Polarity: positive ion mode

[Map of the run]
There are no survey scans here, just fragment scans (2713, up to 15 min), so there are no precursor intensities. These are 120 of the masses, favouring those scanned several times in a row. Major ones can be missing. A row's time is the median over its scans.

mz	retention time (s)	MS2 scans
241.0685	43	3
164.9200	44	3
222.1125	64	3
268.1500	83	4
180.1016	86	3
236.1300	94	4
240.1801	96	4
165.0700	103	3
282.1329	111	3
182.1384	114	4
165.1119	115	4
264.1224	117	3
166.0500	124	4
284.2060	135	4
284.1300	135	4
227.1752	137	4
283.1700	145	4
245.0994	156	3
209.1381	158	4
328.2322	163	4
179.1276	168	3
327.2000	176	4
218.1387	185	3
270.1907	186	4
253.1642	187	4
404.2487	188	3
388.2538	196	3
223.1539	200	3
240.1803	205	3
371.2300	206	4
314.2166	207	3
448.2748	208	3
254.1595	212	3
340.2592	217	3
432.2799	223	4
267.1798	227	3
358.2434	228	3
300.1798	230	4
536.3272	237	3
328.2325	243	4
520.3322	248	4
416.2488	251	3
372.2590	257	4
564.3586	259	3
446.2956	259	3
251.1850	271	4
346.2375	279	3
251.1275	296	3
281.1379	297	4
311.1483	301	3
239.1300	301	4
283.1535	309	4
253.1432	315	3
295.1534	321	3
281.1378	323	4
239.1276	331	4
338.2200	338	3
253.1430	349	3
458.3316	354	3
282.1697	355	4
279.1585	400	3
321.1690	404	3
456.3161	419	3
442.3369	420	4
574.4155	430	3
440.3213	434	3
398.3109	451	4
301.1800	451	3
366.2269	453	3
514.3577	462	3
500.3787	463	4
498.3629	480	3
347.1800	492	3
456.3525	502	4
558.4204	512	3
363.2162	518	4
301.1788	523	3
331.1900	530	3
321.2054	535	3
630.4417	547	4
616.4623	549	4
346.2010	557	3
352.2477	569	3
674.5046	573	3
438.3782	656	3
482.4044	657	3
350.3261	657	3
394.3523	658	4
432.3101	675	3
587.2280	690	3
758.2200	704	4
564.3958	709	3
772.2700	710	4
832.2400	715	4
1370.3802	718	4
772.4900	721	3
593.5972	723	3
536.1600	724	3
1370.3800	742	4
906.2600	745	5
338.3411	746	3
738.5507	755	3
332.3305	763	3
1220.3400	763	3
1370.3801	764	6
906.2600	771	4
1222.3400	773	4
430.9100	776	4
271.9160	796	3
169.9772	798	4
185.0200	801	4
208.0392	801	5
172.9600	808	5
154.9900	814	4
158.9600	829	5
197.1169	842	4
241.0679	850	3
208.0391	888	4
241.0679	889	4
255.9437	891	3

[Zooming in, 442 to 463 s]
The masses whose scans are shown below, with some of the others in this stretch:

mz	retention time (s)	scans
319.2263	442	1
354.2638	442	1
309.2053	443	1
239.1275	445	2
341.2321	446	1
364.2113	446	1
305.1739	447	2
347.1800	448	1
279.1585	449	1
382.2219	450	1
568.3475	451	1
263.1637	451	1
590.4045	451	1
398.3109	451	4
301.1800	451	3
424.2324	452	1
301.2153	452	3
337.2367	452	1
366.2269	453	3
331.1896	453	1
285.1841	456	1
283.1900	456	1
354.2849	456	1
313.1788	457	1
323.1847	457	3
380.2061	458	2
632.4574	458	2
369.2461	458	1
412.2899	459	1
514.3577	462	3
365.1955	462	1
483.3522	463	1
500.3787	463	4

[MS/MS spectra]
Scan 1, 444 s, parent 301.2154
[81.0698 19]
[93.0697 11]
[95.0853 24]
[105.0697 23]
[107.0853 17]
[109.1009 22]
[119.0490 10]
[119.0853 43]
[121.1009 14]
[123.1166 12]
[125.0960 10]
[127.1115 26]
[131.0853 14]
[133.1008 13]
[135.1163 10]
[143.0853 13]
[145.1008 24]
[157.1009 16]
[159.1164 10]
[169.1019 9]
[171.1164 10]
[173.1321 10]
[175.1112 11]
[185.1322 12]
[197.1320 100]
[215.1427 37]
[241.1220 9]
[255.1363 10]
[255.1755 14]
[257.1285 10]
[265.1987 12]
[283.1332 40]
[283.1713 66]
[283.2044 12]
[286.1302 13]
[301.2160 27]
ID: Best ion formula, uncertain: C20H29O2+.
Fragment ions:
301.2160: C20H29O2+ precursor
283.2044: C20H27O+ (H2O lost)
215.1427: C15H19O+ (C5H10O lost)
197.1320: C15H17+ (C5H12O2 lost)
185.1322: C14H17+ (C6H12O2 lost)
175.1112: C12H15O+ (C8H14O lost)
173.1321: C13H17+ (C7H12O2 lost)
171.1164: C13H15+ (C7H14O2 lost)
157.1009: C12H13+ (C8H16O2 lost)
143.0853: C11H11+ (C9H18O2 lost)
135.1163: C10H15+ (C10H14O2 lost)
131.0853: C10H11+ (C10H18O2 lost)
127.1115: C8H15O+ (C12H14O lost)
125.0960: C8H13O+ (C12H16O lost)
123.1166: C9H15+ (C11H14O2 lost)
119.0853: C9H11+ (C11H18O2 lost)
119.0490: C8H7O+ (C12H22O lost)
109.1009: C8H13+ (C12H16O2 lost)
107.0853: C8H11+ (C12H18O2 lost)
105.0697: C8H9+ (C12H20O2 lost)
95.0853: C7H11+
93.0697: C7H9+
81.0698: C6H9+

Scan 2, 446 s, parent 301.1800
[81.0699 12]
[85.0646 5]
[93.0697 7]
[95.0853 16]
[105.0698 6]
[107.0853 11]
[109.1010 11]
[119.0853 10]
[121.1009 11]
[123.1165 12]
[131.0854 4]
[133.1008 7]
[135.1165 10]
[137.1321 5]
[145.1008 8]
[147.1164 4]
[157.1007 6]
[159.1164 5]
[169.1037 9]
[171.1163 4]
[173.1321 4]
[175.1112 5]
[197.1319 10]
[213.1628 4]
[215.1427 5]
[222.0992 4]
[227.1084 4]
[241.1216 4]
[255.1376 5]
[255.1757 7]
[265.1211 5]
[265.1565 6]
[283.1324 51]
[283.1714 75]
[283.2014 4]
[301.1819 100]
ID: By mass alone: 173.1321 C13H17+, 171.1163 C13H15+, 157.1007 C12H13+, 147.1164 C11H15+, 137.1321 C10H17+, 135.1165 C10H15+, 131.0854 C10H11+, 123.1165 C9H15+, 119.0853 C9H11+, 109.1010 C8H13+, 107.0853 C8H11+, 105.0698 C8H9+, 95.0853 C7H11+, 93.0697 C7H9+, 85.0646 C5H9O+, 81.0699 C6H9+. No formula scored well. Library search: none.

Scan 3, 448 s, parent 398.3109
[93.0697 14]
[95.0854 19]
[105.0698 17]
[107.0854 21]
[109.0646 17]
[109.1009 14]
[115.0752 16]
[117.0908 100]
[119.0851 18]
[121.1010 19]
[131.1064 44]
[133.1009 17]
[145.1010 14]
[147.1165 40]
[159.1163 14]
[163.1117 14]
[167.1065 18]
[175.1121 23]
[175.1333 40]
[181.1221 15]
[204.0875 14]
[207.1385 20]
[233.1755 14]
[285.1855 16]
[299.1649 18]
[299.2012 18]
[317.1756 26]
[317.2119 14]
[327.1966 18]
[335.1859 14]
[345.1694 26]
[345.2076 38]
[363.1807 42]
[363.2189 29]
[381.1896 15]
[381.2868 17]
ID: C19H44NO7+; most likely C19H40O7 as [M+NH4]+. No structure assigned. This scan alone may not settle the call.
Fragment ions:
207.1385: C13H19O2+
181.1221: C11H17O2+
175.1333: C9H19O3+
175.1121: C12H15O+
167.1065: C10H15O2+
163.1117: C11H15O+
147.1165: C11H15+
131.1064: C7H15O2+
119.0851: C9H11+
117.0908: C6H13O2+
115.0752: C6H11O2+
109.1009: C8H13+
109.0646: C7H9O+
107.0854: C8H11+
105.0698: C8H9+
95.0854: C7H11+
93.0697: C7H9+
Possible structures for C19H40O7 [M+NH4]+ (probability):
COCC(C)OCC(C)OCC(C)OCC(C)OCC(C)OCC(C)O: 0.09
COCCCOCCCOCCCOCCCOCCCOCCCO: 0.05
COC(C)COC(C)COC(C)COC(C)COC(C)COC(C)CO: 0.03
something else: 0.83

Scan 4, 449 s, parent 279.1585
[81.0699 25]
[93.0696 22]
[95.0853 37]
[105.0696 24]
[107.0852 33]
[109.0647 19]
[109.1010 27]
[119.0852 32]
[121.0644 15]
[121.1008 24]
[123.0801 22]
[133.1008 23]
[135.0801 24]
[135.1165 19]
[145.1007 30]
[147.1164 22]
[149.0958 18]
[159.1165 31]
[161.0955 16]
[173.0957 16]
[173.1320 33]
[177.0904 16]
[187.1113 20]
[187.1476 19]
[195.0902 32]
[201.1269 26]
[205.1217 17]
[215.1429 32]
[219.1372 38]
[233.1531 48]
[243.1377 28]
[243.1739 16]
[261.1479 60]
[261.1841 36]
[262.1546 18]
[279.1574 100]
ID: C16H23O4+; most likely C16H22O4 as [M+H]+. No structure assigned.
Fragment ions:
279.1574: C16H23O4+ precursor
261.1479: C16H21O3+ (H2O lost)
243.1377: C16H19O2+ (2 H2O lost)
233.1531: C15H21O2+ (CH2O2 lost)
219.1372: C14H19O2+ (C2H4O2 lost)
215.1429: C15H19O+ (CH2O2 + H2O lost)
205.1217: C13H17O2+ (C3H6O2 lost)
201.1269: C14H17O+ (C2H6O3 lost)
187.1476: C14H19+ (C2H4O4 lost)
187.1113: C13H15O+ (C3H8O3 lost)
177.0904: C11H13O2+ (C5H10O2 lost)
173.1320: C13H17+ (C3H6O4 lost)
173.0957: C12H13O+ (C4H10O3 lost)
161.0955: C11H13O+ (C5H10O3 lost)
149.0958: C10H13O+ (C6H10O3 lost)
147.1164: C11H15+ (C5H8O4 lost)
135.1165: C10H15+ (C6H8O4 lost)
135.0801: C9H11O+ (C7H12O3 lost)
123.0801: C8H11O+ (C8H12O3 lost)
121.0644: C8H9O+ (C8H14O3 lost)
119.0852: C9H11+ (C7H12O4 lost)
109.1010: C8H13+ (C8H10O4 lost)
109.0647: C7H9O+ (C9H14O3 lost)
107.0852: C8H11+ (C8H12O4 lost)
105.0696: C8H9+ (C8H14O4 lost)
95.0853: C7H11+ (C9H12O4 lost)
93.0696: C7H9+ (C9H14O4 lost)
81.0699: C6H9+ (C10H14O4 lost)

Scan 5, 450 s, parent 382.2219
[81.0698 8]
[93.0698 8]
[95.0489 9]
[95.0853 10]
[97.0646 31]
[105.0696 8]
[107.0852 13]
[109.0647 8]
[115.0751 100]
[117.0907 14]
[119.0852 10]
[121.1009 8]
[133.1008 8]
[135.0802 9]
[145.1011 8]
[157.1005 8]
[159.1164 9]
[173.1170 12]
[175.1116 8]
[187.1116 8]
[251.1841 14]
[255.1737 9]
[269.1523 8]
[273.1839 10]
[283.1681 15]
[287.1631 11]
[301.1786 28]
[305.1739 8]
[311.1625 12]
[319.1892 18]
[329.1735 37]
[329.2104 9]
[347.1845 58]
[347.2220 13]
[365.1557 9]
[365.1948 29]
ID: C20H32NO6+; most likely C20H28O6 as [M+NH4]+. No structure assigned.
Fragment ions:
365.1948: C20H29O6+ (NH3 lost)
347.1845: C20H27O5+ (H2O + NH3 lost)
329.1735: C20H25O4+ (2 H2O + NH3 lost)
319.1892: C19H27O4+ (CH5NO2 lost)
311.1625: C20H23O3+
305.1739: C18H25O4+ (C2H7NO2 lost)
301.1786: C19H25O3+
287.1631: C18H23O3+
283.1681: C19H23O2+
273.1839: C18H25O2+ (C2H7NO4 lost)
269.1523: C18H21O2+
255.1737: C18H23O+
251.1841: C12H27O5+ (C8H5NO lost)
187.1116: C13H15O+ (C7H17NO5 lost)
175.1116: C12H15O+
173.1170: C9H17O3+
157.1005: C12H13+
135.0802: C9H11O+
119.0852: C9H11+
117.0907: C6H13O2+
115.0751: C6H11O2+
109.0647: C7H9O+
107.0852: C8H11+
105.0696: C8H9+
97.0646: C6H9O+
95.0853: C7H11+
95.0489: C6H7O+
93.0698: C7H9+
81.0698: C6H9+

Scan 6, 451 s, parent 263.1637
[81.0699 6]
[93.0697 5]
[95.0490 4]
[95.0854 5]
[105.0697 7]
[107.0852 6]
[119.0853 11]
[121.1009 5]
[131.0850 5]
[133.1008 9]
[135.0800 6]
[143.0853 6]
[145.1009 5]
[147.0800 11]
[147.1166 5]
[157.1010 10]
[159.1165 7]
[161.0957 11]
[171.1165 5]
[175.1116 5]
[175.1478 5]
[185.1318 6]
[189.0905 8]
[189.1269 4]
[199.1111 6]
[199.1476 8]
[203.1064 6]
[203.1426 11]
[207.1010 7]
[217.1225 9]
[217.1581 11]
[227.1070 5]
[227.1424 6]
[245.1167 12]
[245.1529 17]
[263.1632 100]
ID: Composition C16H23O3+; not identified further.
Fragment ions:
263.1632: C16H23O3+ precursor
245.1529: C16H21O2+ (H2O lost)
227.1424: C16H19O+ (2 H2O lost)
217.1581: C15H21O+ (CH2O2 lost)
217.1225: C14H17O2+ (C2H6O lost)
207.1010: C12H15O3+ (C4H8 lost)
203.1426: C14H19O+ (C2H4O2 lost)
203.1064: C13H15O2+ (C3H8O lost)
199.1476: C15H19+ (CH2O2 + H2O lost)
199.1111: C14H15O+
189.1269: C13H17O+ (C3H6O2 lost)
189.0905: C12H13O2+ (C4H10O lost)
185.1318: C14H17+ (C2H6O3 lost)
175.1478: C13H19+ (C3H4O3 lost)
175.1116: C12H15O+ (C4H8O2 lost)
171.1165: C13H15+ (C3H8O3 lost)
161.0957: C11H13O+ (C5H10O2 lost)
157.1010: C12H13+ (C4H10O3 lost)
147.1166: C11H15+ (C5H8O3 lost)
147.0800: C10H11O+ (C6H12O2 lost)
143.0853: C11H11+ (C5H12O3 lost)
135.0800: C9H11O+ (C7H12O2 lost)
131.0850: C10H11+ (C6H12O3 lost)
119.0853: C9H11+ (C7H12O3 lost)
107.0852: C8H11+ (C8H12O3 lost)
105.0697: C8H9+ (C8H14O3 lost)
95.0854: C7H11+ (C9H12O3 lost)
95.0490: C6H7O+ (C10H16O2 lost)
93.0697: C7H9+ (C9H14O3 lost)
81.0699: C6H9+ (C10H14O3 lost)

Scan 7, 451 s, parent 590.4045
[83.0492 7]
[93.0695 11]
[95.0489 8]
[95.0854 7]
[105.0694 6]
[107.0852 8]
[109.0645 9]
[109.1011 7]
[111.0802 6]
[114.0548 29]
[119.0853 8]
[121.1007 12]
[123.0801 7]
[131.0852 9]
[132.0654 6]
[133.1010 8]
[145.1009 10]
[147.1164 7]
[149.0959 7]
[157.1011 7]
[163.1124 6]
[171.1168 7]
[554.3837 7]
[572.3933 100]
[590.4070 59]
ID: Composition C34H56NO7+; not identified further.
Fragment ions:
590.4070: C34H56NO7+ precursor
572.3933: C34H54NO6+ (H2O lost)
554.3837: C34H52NO5+ (2 H2O lost)
171.1168: C13H15+
157.1011: C12H13+
149.0959: C10H13O+
147.1164: C11H15+
132.0654: C5H10NO3+
131.0852: C10H11+
123.0801: C8H11O+
119.0853: C9H11+
114.0548: C5H8NO2+
111.0802: C7H11O+
109.1011: C8H13+
109.0645: C7H9O+
107.0852: C8H11+
105.0694: C8H9+
95.0854: C7H11+
95.0489: C6H7O+
93.0695: C7H9+
83.0492: C5H7O+

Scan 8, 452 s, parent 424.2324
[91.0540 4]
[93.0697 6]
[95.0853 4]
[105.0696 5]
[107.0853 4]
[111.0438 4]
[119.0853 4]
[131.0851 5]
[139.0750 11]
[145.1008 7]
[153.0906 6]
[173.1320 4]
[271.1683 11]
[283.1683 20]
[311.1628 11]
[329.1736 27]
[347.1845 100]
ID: C22H34NO7+; most likely C22H30O7 as [M+NH4]+. No structure assigned.
Fragment ions:
347.1845: C20H27O5+ (C2H7NO2 lost)
329.1736: C20H25O4+
311.1628: C20H23O3+
283.1683: C19H23O2+
271.1683: C18H23O2+ (C4H11NO5 lost)
173.1320: C13H17+
153.0906: C9H13O2+
139.0750: C8H11O2+
131.0851: C10H11+
119.0853: C9H11+
111.0438: C6H7O2+
107.0853: C8H11+
105.0696: C8H9+
95.0853: C7H11+
93.0697: C7H9+
91.0540: C7H7+

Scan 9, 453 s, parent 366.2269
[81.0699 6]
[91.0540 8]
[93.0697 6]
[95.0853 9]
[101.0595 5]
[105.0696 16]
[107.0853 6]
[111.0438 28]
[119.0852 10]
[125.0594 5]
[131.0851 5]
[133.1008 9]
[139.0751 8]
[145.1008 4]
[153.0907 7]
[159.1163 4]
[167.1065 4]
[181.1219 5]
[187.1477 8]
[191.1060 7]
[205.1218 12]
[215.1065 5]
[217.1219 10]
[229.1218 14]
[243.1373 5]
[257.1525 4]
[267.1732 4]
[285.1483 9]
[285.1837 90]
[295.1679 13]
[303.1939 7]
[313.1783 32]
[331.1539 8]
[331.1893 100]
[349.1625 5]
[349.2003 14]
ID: Composition C20H32NO5+; not identified further.
Fragment ions:
349.2003: C20H29O5+ (NH3 lost)
331.1893: C20H27O4+ (H2O + NH3 lost)
313.1783: C20H25O3+ (2 H2O + NH3 lost)
303.1939: C19H27O3+ (CH5NO2 lost)
295.1679: C20H23O2+
285.1837: C19H25O2+
285.1483: C18H21O3+
267.1732: C19H23O+
257.1525: C17H21O2+
217.1219: C14H17O2+ (C6H15NO3 lost)
205.1218: C13H17O2+ (C7H15NO3 lost)
191.1060: C12H15O2+ (C8H17NO3 lost)
187.1477: C14H19+ (C6H13NO5 lost)
181.1219: C11H17O2+ (C9H15NO3 lost)
167.1065: C10H15O2+ (C10H17NO3 lost)
153.0907: C9H13O2+
139.0751: C8H11O2+
131.0851: C10H11+
125.0594: C7H9O2+
119.0852: C9H11+
111.0438: C6H7O2+
107.0853: C8H11+
105.0696: C8H9+
101.0595: C5H9O2+
95.0853: C7H11+
93.0697: C7H9+
91.0540: C7H7+
81.0699: C6H9+

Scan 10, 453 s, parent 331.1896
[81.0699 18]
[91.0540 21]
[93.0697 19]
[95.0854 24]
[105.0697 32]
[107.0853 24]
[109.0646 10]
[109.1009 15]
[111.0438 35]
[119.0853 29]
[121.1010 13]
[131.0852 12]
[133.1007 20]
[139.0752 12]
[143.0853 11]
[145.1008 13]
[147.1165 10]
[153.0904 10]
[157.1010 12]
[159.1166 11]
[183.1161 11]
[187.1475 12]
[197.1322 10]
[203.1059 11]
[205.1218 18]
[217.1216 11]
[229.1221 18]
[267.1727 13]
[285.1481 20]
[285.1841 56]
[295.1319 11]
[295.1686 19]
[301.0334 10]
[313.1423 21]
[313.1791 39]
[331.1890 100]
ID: Composition C20H27O4+; not identified further.
Fragment ions:
331.1890: C20H27O4+ precursor
313.1791: C20H25O3+ (H2O lost)
295.1686: C20H23O2+ (2 H2O lost)
285.1841: C19H25O2+ (CH2O2 lost)
285.1481: C18H21O3+ (C2H6O lost)
267.1727: C19H23O+ (CH2O2 + H2O lost)
229.1221: C15H17O2+ (C5H10O2 lost)
217.1216: C14H17O2+ (C6H10O2 lost)
205.1218: C13H17O2+ (C7H10O2 lost)
203.1059: C13H15O2+ (C7H12O2 lost)
197.1322: C15H17+ (C5H10O4 lost)
187.1475: C14H19+ (C6H8O4 lost)
183.1161: C14H15+ (C6H12O4 lost)
157.1010: C12H13+ (C8H14O4 lost)
153.0904: C9H13O2+ (C11H14O2 lost)
147.1165: C11H15+ (C9H12O4 lost)
143.0853: C11H11+ (C9H16O4 lost)
139.0752: C8H11O2+ (C12H16O2 lost)
131.0852: C10H11+
119.0853: C9H11+
111.0438: C6H7O2+
109.1009: C8H13+
109.0646: C7H9O+
107.0853: C8H11+
105.0697: C8H9+
95.0854: C7H11+
93.0697: C7H9+
91.0540: C7H7+
81.0699: C6H9+

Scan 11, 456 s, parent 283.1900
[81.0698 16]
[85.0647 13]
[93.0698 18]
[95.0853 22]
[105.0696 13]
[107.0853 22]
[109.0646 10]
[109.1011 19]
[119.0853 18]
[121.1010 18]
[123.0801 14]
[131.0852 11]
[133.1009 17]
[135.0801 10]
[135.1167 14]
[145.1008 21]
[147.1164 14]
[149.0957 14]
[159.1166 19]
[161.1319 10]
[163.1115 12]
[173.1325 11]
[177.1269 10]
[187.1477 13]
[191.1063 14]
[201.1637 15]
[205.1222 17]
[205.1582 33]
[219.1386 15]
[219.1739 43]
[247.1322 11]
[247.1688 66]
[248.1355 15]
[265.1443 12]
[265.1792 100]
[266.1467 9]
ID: C16H27O4+; most likely C16H26O4 as [M+H]+. No structure assigned.
Fragment ions:
265.1792: C16H25O3+ (H2O lost)
247.1688: C16H23O2+ (2 H2O lost)
219.1739: C15H23O+ (CH2O2 + H2O lost)
205.1582: C14H21O+ (C2H6O3 lost)
205.1222: C13H17O2+
201.1637: C15H21+
187.1477: C14H19+
177.1269: C12H17O+ (C4H10O3 lost)
173.1325: C13H17+
163.1115: C11H15O+ (C5H12O3 lost)
161.1319: C12H17+ (C4H10O4 lost)
149.0957: C10H13O+ (C6H14O3 lost)
147.1164: C11H15+ (C5H12O4 lost)
135.1167: C10H15+ (C6H12O4 lost)
135.0801: C9H11O+ (C7H16O3 lost)
131.0852: C10H11+
123.0801: C8H11O+ (C8H16O3 lost)
119.0853: C9H11+ (C7H16O4 lost)
109.1011: C8H13+ (C8H14O4 lost)
109.0646: C7H9O+ (C9H18O3 lost)
107.0853: C8H11+ (C8H16O4 lost)
105.0696: C8H9+ (C8H18O4 lost)
95.0853: C7H11+ (C9H16O4 lost)
93.0698: C7H9+ (C9H18O4 lost)
85.0647: C5H9O+ (C11H18O3 lost)
81.0698: C6H9+

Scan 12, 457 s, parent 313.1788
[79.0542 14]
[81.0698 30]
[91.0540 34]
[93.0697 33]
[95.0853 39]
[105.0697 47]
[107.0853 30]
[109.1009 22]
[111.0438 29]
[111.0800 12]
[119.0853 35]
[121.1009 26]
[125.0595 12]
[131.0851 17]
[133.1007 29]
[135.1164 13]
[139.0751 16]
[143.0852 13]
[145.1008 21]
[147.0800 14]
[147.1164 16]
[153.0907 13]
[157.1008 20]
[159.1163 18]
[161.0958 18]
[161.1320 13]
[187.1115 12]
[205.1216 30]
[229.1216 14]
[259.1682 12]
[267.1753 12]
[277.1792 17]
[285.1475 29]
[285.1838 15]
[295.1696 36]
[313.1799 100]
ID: Composition C20H25O3+; not identified further.
Fragment ions:
313.1799: C20H25O3+ precursor
295.1696: C20H23O2+ (H2O lost)
285.1838: C19H25O2+ (CO lost)
285.1475: C18H21O3+ (C2H4 lost)
259.1682: C17H23O2+ (C3H2O lost)
229.1216: C15H17O2+ (C5H8O lost)
205.1216: C13H17O2+ (C7H8O lost)
187.1115: C13H15O+ (C7H10O2 lost)
161.1320: C12H17+ (C8H8O3 lost)
161.0958: C11H13O+ (C9H12O2 lost)
157.1008: C12H13+ (C8H12O3 lost)
153.0907: C9H13O2+ (C11H12O lost)
147.1164: C11H15+ (C9H10O3 lost)
147.0800: C10H11O+ (C10H14O2 lost)
143.0852: C11H11+ (C9H14O3 lost)
139.0751: C8H11O2+ (C12H14O lost)
135.1164: C10H15+ (C10H10O3 lost)
131.0851: C10H11+ (C10H14O3 lost)
125.0595: C7H9O2+ (C13H16O lost)
119.0853: C9H11+ (C11H14O3 lost)
111.0800: C7H11O+
111.0438: C6H7O2+
109.1009: C8H13+
107.0853: C8H11+
105.0697: C8H9+
95.0853: C7H11+
93.0697: C7H9+
91.0540: C7H7+
81.0698: C6H9+
79.0542: C6H7+

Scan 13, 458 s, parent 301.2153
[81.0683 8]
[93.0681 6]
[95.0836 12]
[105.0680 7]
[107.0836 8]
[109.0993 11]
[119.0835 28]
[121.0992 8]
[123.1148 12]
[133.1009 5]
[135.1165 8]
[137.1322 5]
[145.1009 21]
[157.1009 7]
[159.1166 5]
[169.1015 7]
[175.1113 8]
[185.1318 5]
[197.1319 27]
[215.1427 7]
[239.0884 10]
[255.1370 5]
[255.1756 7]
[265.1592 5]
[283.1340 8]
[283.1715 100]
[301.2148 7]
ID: Best ion formula, uncertain: C20H29O2+. This scan alone may not settle the call. Some main peaks are unassigned, so the spectrum may be mixed.

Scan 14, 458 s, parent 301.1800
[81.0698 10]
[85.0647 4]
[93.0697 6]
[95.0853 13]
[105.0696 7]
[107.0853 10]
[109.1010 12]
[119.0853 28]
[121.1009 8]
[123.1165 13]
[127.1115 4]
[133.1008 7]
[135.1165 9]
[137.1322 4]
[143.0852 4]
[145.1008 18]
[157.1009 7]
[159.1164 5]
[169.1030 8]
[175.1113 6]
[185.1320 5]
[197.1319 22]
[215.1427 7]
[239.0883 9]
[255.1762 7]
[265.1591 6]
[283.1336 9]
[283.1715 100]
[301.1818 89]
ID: By mass alone: 157.1009 C12H13+, 135.1165 C10H15+, 123.1165 C9H15+, 119.0853 C9H11+, 109.1010 C8H13+, 107.0853 C8H11+, 105.0696 C8H9+, 95.0853 C7H11+, 93.0697 C7H9+, 81.0698 C6H9+. No formula scored well. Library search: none.

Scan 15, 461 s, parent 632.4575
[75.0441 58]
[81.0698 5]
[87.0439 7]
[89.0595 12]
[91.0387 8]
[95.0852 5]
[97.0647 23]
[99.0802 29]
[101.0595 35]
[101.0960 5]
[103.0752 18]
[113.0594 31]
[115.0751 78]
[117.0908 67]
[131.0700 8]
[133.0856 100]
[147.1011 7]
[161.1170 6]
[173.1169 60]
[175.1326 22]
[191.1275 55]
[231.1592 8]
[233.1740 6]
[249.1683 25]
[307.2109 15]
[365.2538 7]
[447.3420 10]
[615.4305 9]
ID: Tentatively CC(O)COC(C)COC(C)COC(COCC(C)OCC(C)OC(C)CO)COCC(C)OCC(C)OC(C)CO or a related isomer (C30H62O12, [M+NH4]+).
Fragment ions:
615.4305: C30H63O12+ (NH3 lost)
307.2109: C15H31O6+
249.1683: C12H25O5+
233.1740: C12H25O4+
231.1592: C12H23O4+
191.1275: C9H19O4+
175.1326: C9H19O3+
173.1169: C9H17O3+
161.1170: C8H17O3+
147.1011: C7H15O3+
131.0700: C6H11O3+
117.0908: C6H13O2+
115.0751: C6H11O2+
113.0594: C6H9O2+
103.0752: C5H11O2+
101.0960: C6H13O+
101.0595: C5H9O2+
99.0802: C6H11O+
97.0647: C6H9O+
95.0852: C7H11+
91.0387: C3H7O3+
89.0595: C4H9O2+
87.0439: C4H7O2+
81.0698: C6H9+
75.0441: C3H7O2+

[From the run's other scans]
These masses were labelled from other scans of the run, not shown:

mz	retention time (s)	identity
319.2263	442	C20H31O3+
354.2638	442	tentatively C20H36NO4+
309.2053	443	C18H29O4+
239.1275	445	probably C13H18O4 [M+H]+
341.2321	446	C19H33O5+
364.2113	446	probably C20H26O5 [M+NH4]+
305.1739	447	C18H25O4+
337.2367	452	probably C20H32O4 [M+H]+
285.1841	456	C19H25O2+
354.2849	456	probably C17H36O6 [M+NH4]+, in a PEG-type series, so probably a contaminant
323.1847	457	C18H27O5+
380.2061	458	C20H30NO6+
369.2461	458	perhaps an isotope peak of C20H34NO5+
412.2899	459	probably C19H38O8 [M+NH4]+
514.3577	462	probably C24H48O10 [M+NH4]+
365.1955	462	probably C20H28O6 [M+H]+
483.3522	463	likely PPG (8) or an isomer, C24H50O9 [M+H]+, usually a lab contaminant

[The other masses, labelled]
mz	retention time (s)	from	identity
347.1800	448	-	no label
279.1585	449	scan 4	probably C16H22O4 [M+H]+
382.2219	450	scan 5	probably C20H28O6 [M+NH4]+
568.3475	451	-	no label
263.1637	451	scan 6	C16H23O3+
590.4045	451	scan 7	C34H56NO7+
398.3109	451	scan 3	probably C19H40O7 [M+NH4]+, in a PEG-type series, so probably a contaminant
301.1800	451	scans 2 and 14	no label
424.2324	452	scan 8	probably C22H30O7 [M+NH4]+
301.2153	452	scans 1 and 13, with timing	probably [M+H-2H2O]+ of the molecule that gives 337.2367 (C20H32O4)
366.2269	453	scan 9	C20H32NO5+
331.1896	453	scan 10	C20H27O4+
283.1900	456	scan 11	probably C16H26O4 [M+H]+
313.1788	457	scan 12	C20H25O3+
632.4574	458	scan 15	tentatively CC(O)COC(C)COC(C)COC(COCC(C)OCC(C)OC(C)CO)COCC(C)OCC(C)OC(C)CO or an isomer, C30H62O12 [M+NH4]+, usually a lab contaminant
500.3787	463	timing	probably [M+NH4]+ of the molecule that gives 483.3522 (likely PPG (8) or an isomer), usually a lab contaminant

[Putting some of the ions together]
- At 452 s, 2 masses probably come from one molecule, C20H32O4: 337.2367 [M+H]+ and 301.2153 [M+H-2H2O]+.
- At 463 s, 2 masses probably come from one molecule, likely PPG (8) or an isomer (C24H50O9), usually a lab contaminant: 483.3522 [M+H]+ and 500.3787 [M+NH4]+.